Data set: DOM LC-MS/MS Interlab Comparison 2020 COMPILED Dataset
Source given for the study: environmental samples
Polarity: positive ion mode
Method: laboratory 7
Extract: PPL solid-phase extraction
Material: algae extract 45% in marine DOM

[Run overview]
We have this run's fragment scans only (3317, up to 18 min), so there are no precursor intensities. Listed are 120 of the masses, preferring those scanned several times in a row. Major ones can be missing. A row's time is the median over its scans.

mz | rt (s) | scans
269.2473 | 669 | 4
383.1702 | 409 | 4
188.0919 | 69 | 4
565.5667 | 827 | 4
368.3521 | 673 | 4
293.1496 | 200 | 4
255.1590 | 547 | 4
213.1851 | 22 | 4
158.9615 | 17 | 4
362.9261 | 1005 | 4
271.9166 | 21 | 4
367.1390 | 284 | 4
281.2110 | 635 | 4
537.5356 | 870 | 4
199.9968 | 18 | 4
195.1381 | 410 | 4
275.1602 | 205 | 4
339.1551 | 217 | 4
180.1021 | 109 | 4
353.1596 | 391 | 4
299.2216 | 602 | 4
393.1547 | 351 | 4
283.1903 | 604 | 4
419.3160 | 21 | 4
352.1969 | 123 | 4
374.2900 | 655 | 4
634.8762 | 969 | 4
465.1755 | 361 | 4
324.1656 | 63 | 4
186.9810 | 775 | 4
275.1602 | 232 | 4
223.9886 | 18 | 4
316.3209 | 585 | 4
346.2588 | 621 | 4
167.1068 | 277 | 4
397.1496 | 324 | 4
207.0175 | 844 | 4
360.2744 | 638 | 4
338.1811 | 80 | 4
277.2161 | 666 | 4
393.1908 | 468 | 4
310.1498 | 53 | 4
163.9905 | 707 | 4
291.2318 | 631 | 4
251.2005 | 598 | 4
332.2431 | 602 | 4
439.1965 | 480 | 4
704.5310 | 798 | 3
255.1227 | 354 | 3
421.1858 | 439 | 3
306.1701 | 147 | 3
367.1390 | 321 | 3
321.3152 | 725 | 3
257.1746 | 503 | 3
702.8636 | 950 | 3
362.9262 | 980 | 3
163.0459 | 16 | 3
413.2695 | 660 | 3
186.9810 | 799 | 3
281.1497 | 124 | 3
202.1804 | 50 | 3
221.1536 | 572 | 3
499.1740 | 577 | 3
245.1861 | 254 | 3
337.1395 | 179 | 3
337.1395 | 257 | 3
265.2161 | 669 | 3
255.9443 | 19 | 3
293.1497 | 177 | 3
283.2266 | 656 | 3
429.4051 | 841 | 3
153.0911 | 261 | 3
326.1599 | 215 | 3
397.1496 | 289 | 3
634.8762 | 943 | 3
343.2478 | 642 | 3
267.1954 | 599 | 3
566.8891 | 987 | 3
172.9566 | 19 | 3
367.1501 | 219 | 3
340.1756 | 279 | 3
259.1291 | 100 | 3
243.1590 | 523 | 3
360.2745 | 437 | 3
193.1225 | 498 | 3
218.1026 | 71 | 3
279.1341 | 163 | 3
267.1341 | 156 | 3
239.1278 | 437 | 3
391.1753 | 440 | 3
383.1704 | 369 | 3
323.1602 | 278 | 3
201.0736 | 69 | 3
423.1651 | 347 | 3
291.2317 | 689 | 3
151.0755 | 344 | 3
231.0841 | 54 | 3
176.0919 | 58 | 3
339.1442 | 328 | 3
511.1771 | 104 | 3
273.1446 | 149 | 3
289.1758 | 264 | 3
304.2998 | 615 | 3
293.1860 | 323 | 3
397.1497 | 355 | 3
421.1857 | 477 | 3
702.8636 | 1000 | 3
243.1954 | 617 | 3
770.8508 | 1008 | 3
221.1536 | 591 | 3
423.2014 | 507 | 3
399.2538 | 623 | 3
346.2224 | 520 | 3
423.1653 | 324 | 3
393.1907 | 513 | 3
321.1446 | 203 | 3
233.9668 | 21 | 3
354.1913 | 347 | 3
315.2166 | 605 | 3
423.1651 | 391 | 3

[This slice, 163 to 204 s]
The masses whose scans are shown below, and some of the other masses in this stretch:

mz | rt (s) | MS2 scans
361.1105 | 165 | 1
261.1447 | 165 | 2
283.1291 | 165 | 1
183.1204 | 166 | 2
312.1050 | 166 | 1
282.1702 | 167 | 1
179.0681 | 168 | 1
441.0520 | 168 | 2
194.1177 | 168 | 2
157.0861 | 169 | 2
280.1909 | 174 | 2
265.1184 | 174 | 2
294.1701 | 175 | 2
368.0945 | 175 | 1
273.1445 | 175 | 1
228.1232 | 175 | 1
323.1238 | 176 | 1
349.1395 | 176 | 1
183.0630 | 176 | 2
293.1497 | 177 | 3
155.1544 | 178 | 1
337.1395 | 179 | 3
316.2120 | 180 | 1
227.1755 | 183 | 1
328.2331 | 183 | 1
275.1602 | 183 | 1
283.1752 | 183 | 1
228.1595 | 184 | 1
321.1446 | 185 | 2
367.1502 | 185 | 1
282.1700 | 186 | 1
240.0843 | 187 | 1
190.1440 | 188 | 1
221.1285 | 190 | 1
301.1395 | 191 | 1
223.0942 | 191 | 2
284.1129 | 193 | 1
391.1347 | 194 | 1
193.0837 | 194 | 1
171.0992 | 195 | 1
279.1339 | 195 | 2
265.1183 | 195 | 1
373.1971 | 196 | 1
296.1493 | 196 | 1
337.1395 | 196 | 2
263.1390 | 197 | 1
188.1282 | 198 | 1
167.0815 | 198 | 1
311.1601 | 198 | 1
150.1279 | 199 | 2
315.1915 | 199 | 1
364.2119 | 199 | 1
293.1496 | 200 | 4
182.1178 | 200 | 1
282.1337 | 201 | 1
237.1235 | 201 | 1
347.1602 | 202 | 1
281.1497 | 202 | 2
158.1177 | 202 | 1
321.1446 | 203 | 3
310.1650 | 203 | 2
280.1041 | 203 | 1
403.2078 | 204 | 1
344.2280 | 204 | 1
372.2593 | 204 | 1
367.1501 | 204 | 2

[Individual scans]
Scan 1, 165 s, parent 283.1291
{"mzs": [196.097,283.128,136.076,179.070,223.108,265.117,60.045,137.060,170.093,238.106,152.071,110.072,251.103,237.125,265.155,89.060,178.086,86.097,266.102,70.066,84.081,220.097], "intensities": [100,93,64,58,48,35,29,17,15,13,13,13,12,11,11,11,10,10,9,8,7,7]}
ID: Ion formula C13H19N2O5+; adduct and structure open. Estimated probability 1.00.
Peak assignments: 60.045 = C2H6NO+; 70.066 = C4H8N+; 84.081 = C5H10N+; 86.097 = C5H12N+; 89.060 = C4H9O2+; 136.076 = C8H10NO+; 137.060 = C8H9O2+; 152.071 = C8H10NO2+; 178.086 = C10H12NO2+; 179.070 = C10H11O3+; 196.097 = C10H14NO3+; 220.097 = C12H14NO3+; 223.108 = C11H15N2O3+; 237.125 = C12H17N2O3+; 251.103 = C12H15N2O4+; 283.128 = precursor

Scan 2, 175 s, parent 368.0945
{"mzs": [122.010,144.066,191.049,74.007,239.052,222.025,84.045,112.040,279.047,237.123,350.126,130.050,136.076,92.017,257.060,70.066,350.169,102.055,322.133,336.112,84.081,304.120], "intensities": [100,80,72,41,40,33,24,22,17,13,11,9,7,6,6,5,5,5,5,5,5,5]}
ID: Likely formula C12H21N3O6S2 ([M+H]+, ion C12H22N3O6S2+). Estimated probability 0.89.
Peak assignments: 70.066 = C4H8N+; 74.007 = C2H4NS+; 84.045 = C4H6NO+; 84.081 = C5H10N+; 92.017 = C2H6NOS+; 102.055 = C4H8NO2+; 112.040 = C5H6NO2+; 130.050 = C5H8NO3+; 136.076 = C8H10NO+; 144.066 = C6H10NO3+; 191.049 = C6H11N2O3S+; 222.025 = C7H12NO3S2+; 239.052 = C7H15N2O3S2+; 257.060 = C10H13N2O4S+; 279.047 = C9H15N2O4S2+

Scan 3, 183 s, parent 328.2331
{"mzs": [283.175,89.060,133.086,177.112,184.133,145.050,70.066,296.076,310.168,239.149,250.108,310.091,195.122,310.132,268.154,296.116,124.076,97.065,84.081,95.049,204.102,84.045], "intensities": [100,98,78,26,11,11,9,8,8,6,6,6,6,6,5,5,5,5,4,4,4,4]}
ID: Best ion formula, uncertain: C14H34NO7+. Estimated probability 0.90.
Peak assignments: 89.060 = C4H9O2+; 95.049 = C6H7O+; 97.065 = C6H9O+; 133.086 = C6H13O3+; 145.050 = C6H9O4+; 177.112 = C8H17O4+; 239.149 = C10H23O6+

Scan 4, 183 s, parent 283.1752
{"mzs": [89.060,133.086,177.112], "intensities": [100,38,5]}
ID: [M+H]+ of C12H26O7, probably Hexaethylene glycol, OCCOCCOCCOCCOCCOCCO. Estimated probability 0.83. Class: Organooxygen compounds.
Peak assignments: 89.060 = C4H9O2+ (piece *CCOCCO); 133.086 = C6H13O3+ (piece *CCOCCOCCO); 177.112 = C8H17O4+ (piece *CCOCCOCCOCCO)
Candidates for C12H26O7 [M+H]+, with the chance of each: Hexaethylene glycol, OCCOCCOCCOCCOCCOCCO: 0.83; something else: 0.17

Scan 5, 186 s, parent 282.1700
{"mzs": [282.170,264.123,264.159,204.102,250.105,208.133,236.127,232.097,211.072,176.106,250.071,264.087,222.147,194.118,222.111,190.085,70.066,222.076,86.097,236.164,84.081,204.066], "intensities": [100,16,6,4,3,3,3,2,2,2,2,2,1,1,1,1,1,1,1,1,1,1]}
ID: Likely formula C15H23NO4 ([M+H]+, ion C15H24NO4+).

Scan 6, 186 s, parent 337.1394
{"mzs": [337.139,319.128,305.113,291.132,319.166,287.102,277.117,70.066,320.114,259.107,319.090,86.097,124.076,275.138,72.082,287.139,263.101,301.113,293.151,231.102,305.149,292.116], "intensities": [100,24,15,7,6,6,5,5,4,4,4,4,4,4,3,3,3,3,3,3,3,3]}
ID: Best ion formula, uncertain: C16H21N2O6+.

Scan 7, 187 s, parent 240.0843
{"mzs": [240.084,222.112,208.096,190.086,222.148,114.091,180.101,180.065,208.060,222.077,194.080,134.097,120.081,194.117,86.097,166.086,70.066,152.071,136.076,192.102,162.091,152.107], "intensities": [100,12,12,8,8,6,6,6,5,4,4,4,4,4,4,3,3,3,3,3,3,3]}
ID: Ion formula C9H15NNaO5+; adduct and structure open. Another ion of the same compound would help confirm this.

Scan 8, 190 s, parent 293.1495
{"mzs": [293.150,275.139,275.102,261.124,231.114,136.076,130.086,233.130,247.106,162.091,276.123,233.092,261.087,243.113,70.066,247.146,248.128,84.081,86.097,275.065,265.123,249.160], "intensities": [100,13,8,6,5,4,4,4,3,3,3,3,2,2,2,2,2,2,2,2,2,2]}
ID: Ion formula C15H21N2O4+; adduct and structure open. May be an in-source fragment.

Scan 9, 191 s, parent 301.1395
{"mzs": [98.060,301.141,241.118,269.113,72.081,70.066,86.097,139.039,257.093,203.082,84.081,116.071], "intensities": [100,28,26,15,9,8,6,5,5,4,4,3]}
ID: Best ion formula, uncertain: C13H21N2O6+. Estimated probability 0.56.
Peak assignments: 70.066 = C4H8N+; 72.081 = C4H10N+; 84.081 = C5H10N+; 86.097 = C5H12N+; 98.060 = C5H8NO+; 139.039 = C7H7O3+; 203.082 = C11H11N2O2+; 241.118 = C11H17N2O4+; 269.113 = C12H17N2O5+; 301.141 = precursor

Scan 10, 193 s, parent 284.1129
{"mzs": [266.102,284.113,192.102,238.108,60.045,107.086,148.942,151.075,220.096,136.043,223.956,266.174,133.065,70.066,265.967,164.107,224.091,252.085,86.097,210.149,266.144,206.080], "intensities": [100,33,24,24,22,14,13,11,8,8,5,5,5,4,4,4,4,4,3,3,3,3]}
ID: Likely formula C13H17NO6 ([M+H]+, ion C13H18NO6+). Estimated probability 0.87.
Peak assignments: 60.045 = C2H6NO+; 70.066 = C4H8N+; 107.086 = C8H11+; 133.065 = C9H9O+; 151.075 = C9H11O2+; 164.107 = C10H14NO+; 192.102 = C11H14NO2+; 224.091 = C11H14NO4+; 238.108 = C12H16NO4+; 266.102 = C13H16NO5+; 284.113 = precursor

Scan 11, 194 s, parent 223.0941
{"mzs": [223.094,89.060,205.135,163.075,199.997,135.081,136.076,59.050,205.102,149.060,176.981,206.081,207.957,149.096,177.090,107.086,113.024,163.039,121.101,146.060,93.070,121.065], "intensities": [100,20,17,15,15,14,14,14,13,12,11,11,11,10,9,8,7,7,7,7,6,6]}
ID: Precursor loses CH2O2 to 177.090. Low-mass fragments fit 121.101 C9H13+, 113.024 C5H5O3+, 107.086 C8H11+, 93.070 C7H9+, 89.060 C4H9O2+. Commonly read as 89.060 (polyethylene glycol unit), though other structures fit.

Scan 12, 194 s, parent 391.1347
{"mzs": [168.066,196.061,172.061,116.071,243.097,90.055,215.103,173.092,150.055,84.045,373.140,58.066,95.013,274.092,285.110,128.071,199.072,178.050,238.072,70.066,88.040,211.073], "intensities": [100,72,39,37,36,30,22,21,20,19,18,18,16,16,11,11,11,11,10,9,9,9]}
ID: Precursor loses C6H8O6 to 215.103. Tentative formulas, best first: C15H23N2O10+, score 0.74. If right, neutral C15H22N2O10, [M+H]+. Under C15H23N2O10+: assigned product ions: 274.092 C11H16NO7+, 243.097 C10H15N2O5+, 238.072 C11H12NO5+, 215.103 C9H15N2O4+, 199.072 C8H11N2O4+, 196.061 C9H10NO4+, 178.050 C9H8NO3+, 173.092 C7H13N2O3+, 172.061 C7H10NO4+, 168.066 C8H10NO3+, 150.055 C8H8NO2+, 128.071 C6H10NO2+, 116.071 C5H10NO2+, 95.013 C5H3O2+, 90.055 C3H8NO2+, 88.040 C3H6NO2+, 84.045 C4H6NO+, 70.066 C4H8N+, 58.066 C3H8N+.

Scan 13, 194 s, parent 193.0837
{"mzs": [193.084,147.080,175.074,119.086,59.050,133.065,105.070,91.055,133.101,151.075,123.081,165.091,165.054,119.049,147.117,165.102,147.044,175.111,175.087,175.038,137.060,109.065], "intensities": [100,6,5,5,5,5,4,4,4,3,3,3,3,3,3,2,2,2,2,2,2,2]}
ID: Precursor loses H2O to 175.074. Low-mass fragments fit 123.081 C8H11O+, 119.049 C8H7O+, 109.065 C7H9O+.

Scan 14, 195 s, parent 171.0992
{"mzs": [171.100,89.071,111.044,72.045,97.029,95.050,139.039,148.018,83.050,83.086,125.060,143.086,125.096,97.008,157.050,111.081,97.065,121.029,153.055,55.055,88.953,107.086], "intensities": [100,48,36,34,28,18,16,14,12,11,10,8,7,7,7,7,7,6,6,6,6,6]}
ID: Low-mass fragments fit 125.060 C7H9O2+, 111.044 C6H7O2+, 97.065 C6H9O+, 97.029 C5H5O2+, 95.050 C6H7O+.

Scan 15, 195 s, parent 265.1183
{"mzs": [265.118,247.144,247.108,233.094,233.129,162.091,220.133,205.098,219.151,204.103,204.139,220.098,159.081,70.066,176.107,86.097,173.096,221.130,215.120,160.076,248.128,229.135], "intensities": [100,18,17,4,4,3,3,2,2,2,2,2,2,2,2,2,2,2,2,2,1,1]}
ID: Ion formula C13H17N2O4+; adduct and structure open.

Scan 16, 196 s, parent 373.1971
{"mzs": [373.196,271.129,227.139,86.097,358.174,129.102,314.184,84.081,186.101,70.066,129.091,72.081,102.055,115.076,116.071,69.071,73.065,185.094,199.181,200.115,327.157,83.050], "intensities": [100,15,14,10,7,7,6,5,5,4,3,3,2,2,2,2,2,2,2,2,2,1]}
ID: Likely formula C17H28N2O7 ([M+H]+, ion C17H29N2O7+). A better scan would help confirm this. Estimated probability 0.85.
Peak assignments: 69.071 = C5H9+; 70.066 = C4H8N+; 72.081 = C4H10N+; 73.065 = C4H9O+; 83.050 = C5H7O+; 84.081 = C5H10N+; 86.097 = C5H12N+; 102.055 = C4H8NO2+; 115.076 = C6H11O2+; 116.071 = C5H10NO2+; 129.091 = C7H13O2+; 129.102 = C6H13N2O+; 199.181 = C11H23N2O+; 227.139 = C11H19N2O3+; 314.184 = C15H26N2O5+•; 358.174 = C16H26N2O7+•; 373.196 = precursor

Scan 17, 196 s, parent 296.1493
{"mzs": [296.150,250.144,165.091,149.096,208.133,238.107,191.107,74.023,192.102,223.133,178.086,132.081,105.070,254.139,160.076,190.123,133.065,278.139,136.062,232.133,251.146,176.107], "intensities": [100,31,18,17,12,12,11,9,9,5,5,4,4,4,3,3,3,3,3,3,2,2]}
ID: Likely formula C15H21NO5 ([M+H]+, ion C15H22NO5+). Estimated probability 0.88.
Peak assignments: 74.023 = C2H4NO2+; 105.070 = C8H9+; 132.081 = C9H10N+; 133.065 = C9H9O+; 149.096 = C10H13O+; 160.076 = C10H10NO+; 165.091 = C10H13O2+; 176.107 = C11H14NO+; 178.086 = C10H12NO2+; 190.123 = C12H16NO+; 191.107 = C12H15O2+; 192.102 = C11H14NO2+; 208.133 = C12H18NO2+; 223.133 = C13H19O3+; 232.133 = C14H18NO2+; 238.107 = C12H16NO4+; 250.144 = C14H20NO3+; 254.139 = C13H20NO4+; 278.139 = C15H20NO4+; 296.150 = precursor

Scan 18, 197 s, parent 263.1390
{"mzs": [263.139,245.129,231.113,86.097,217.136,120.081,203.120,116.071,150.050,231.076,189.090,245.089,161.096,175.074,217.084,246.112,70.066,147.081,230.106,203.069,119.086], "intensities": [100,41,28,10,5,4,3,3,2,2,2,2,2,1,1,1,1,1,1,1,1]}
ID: Likely formula C14H18N2O3 ([M+H]+, ion C14H19N2O3+). Estimated probability 0.74.
Peak assignments: 86.097 = C5H12N+; 116.071 = C5H10NO2+; 120.081 = C8H10N+; 231.113 = C13H15N2O2+; 245.129 = C14H17N2O2+; 263.139 = precursor

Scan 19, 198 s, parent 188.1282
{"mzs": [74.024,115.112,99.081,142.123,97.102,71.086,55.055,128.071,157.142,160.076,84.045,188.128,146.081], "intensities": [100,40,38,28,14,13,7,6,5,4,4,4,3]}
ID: [M+H]+ of C9H17NO3; best candidate, uncertain: 2-amino-4-oxononanoic acid, CCCCCC(=O)CC(N)C(=O)O. Estimated probability 0.66.
Peak assignments: 55.055 = C4H7+; 71.086 = C5H11+; 74.024 = C2H4NO2+; 97.102 = C7H13+; 99.081 = C6H11O+; 115.112 = C7H15O+; 128.071 = C6H10NO2+; 142.123 = C8H16NO+; 188.128 = precursor
Candidates for C9H17NO3 [M+H]+, with the chance of each: 2-amino-4-oxononanoic acid, CCCCCC(=O)CC(N)C(=O)O: 0.66; something else: 0.34

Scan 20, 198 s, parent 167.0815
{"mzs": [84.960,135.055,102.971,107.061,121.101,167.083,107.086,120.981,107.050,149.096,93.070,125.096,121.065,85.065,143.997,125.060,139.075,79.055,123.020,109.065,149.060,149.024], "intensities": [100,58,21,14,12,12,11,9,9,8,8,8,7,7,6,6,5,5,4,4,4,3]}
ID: Likely formula C8H10N2O2 ([M+H]+, ion C8H11N2O2+). Some main peaks are unassigned, so the spectrum may be mixed.

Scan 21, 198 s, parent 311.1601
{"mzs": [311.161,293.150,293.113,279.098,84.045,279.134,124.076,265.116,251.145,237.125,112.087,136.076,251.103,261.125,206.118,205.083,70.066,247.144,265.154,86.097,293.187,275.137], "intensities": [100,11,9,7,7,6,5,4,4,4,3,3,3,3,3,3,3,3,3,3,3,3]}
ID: Best ion formula, uncertain: C15H23N2O5+. Estimated probability 0.89.
Peak assignments: 70.066 = C4H8N+; 84.045 = C4H6NO+; 86.097 = C5H12N+; 124.076 = C7H10NO+; 136.076 = C8H10NO+; 205.083 = C7H13N2O5+; 206.118 = C12H16NO2+; 251.103 = C12H15N2O4+; 261.125 = C14H17N2O3+; 279.134 = C14H19N2O4+; 293.150 = C15H21N2O4+; 311.161 = precursor

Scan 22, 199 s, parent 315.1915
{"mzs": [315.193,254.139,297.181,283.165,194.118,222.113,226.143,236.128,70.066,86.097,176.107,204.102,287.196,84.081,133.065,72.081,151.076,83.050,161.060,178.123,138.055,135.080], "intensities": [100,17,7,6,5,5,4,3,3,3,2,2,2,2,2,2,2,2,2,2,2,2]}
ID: Best ion formula, uncertain: C15H27N2O5+. The call may need more than this one scan. Estimated probability 0.76.
Peak assignments: 70.066 = C4H8N+; 72.081 = C4H10N+; 83.050 = C5H7O+; 84.081 = C5H10N+; 86.097 = C5H12N+; 133.065 = C9H9O+; 135.080 = C9H11O+; 138.055 = C7H8NO2+; 151.076 = C9H11O2+; 161.060 = C10H9O2+; 178.123 = C11H16NO+; 194.118 = C11H16NO2+; 204.102 = C12H14NO2+; 222.113 = C12H16NO3+; 236.128 = C13H18NO3+; 254.139 = C13H20NO4+; 283.165 = C14H23N2O4+; 297.181 = C15H25N2O4+; 315.193 = precursor

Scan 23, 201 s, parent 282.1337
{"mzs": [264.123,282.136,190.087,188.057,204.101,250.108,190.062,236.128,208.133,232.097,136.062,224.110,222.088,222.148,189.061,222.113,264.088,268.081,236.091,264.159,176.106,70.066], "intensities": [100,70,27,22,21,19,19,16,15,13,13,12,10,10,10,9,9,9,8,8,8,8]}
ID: Likely formula C14H19NO5 ([M+H]+, ion C14H20NO5+).

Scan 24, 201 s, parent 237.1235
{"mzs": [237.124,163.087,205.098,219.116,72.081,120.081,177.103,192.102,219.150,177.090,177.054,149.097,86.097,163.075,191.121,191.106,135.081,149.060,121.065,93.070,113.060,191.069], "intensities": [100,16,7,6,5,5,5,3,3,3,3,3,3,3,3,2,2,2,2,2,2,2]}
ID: Likely formula C12H16N2O3 ([M+H]+, ion C12H17N2O3+). Estimated probability 0.77.
Peak assignments: 72.081 = C4H10N+; 86.097 = C5H12N+; 93.070 = C7H9+; 113.060 = C6H9O2+; 120.081 = C8H10N+; 121.065 = C8H9O+; 135.081 = C9H11O+; 149.060 = C9H9O2+; 149.097 = C10H13O+; 163.075 = C10H11O2+; 163.087 = C9H11N2O+; 177.054 = C10H9O3+; 177.103 = C10H13N2O+; 192.102 = C11H14NO2+; 205.098 = C11H13N2O2+; 237.124 = precursor

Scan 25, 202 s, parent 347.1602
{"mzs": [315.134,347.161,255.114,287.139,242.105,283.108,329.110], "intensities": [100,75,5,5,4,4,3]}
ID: [M+H]+ of C18H22N2O5; a weak lead is COc1cc(-c2nc3c(n2O)C(=O)CC(C)(C)C3)cc(OC)c1OC or something close to it. Estimated probability 0.51.
Peak assignments: 255.114 = C15H15N2O2+; 283.108 = C16H15N2O3+; 315.134 = C17H19N2O4+; 347.161 = precursor

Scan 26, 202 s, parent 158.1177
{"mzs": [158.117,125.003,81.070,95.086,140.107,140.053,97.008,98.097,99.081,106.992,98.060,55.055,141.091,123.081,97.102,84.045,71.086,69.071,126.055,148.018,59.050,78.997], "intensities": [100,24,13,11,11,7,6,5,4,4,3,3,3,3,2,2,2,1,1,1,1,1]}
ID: Ion formula C8H16NO2+; adduct and structure open. Estimated probability 1.00.
Peak assignments: 55.055 = C4H7+; 69.071 = C5H9+; 71.086 = C5H11+; 81.070 = C6H9+; 84.045 = C4H6NO+; 95.086 = C7H11+; 97.102 = C7H13+; 98.060 = C5H8NO+; 98.097 = C6H12N+; 99.081 = C6H11O+; 123.081 = C8H11O+; 140.107 = C8H14NO+; 141.091 = C8H13O2+; 158.117 = precursor

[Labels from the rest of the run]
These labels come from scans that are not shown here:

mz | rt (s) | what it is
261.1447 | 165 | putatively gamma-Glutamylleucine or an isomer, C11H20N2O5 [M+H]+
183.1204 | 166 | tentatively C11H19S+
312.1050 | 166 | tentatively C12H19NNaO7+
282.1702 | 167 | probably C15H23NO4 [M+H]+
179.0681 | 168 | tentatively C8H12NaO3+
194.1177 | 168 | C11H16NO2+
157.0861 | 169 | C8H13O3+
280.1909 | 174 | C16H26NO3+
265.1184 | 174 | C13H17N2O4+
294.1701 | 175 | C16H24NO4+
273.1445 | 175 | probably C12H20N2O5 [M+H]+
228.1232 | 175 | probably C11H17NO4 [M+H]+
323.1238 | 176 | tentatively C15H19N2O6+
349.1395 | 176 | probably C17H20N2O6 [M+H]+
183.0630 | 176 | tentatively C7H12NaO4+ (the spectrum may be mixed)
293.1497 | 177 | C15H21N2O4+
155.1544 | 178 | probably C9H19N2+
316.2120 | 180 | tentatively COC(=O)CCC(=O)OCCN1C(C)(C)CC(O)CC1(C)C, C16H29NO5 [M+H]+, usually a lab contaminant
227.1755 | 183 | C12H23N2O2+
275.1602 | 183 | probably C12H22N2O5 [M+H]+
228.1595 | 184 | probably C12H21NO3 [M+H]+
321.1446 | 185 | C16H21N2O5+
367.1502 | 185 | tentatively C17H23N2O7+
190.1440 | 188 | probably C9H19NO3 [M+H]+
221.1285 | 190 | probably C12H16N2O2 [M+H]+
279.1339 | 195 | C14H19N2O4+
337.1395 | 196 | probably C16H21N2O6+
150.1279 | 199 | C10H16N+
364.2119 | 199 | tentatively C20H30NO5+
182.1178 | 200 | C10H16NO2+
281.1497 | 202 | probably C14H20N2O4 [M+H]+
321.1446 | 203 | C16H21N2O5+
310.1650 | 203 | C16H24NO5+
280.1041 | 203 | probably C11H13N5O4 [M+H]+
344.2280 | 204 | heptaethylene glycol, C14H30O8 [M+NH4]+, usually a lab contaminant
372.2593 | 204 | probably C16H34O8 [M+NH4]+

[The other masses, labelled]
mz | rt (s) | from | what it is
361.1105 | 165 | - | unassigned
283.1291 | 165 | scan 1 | C13H19N2O5+
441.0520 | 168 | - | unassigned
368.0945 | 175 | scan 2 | probably C12H21N3O6S2 [M+H]+
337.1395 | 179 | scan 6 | tentatively C16H21N2O6+
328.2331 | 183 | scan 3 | tentatively C14H34NO7+
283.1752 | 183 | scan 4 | likely Hexaethylene glycol, C12H26O7 [M+H]+, usually a lab contaminant
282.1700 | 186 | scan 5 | probably C15H23NO4 [M+H]+
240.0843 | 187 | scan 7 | probably C9H15NNaO5+
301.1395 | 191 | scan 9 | tentatively C13H21N2O6+
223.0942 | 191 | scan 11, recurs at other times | unassigned (perhaps background, or a peak's tail)
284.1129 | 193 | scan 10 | probably C13H17NO6 [M+H]+
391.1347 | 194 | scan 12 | unassigned
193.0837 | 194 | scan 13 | unassigned
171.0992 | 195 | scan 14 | unassigned
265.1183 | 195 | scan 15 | probably C13H17N2O4+
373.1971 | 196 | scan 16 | probably C17H28N2O7 [M+H]+
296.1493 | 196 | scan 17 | probably C15H21NO5 [M+H]+
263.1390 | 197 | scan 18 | probably C14H18N2O3 [M+H]+
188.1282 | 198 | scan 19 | tentatively 2-amino-4-oxononanoic acid, C9H17NO3 [M+H]+
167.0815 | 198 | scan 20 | probably C8H10N2O2 [M+H]+ (the spectrum may be mixed)
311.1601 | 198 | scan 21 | tentatively C15H23N2O5+
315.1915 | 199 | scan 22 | tentatively C15H27N2O5+
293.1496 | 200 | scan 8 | probably C15H21N2O4+
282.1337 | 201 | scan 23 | probably C14H19NO5 [M+H]+
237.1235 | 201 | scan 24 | probably C12H16N2O3 [M+H]+
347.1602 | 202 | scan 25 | tentatively COc1cc(-c2nc3c(n2O)C(=O)CC(C)(C)C3)cc(OC)c1OC or an isomer, C18H22N2O5 [M+H]+
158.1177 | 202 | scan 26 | C8H16NO2+
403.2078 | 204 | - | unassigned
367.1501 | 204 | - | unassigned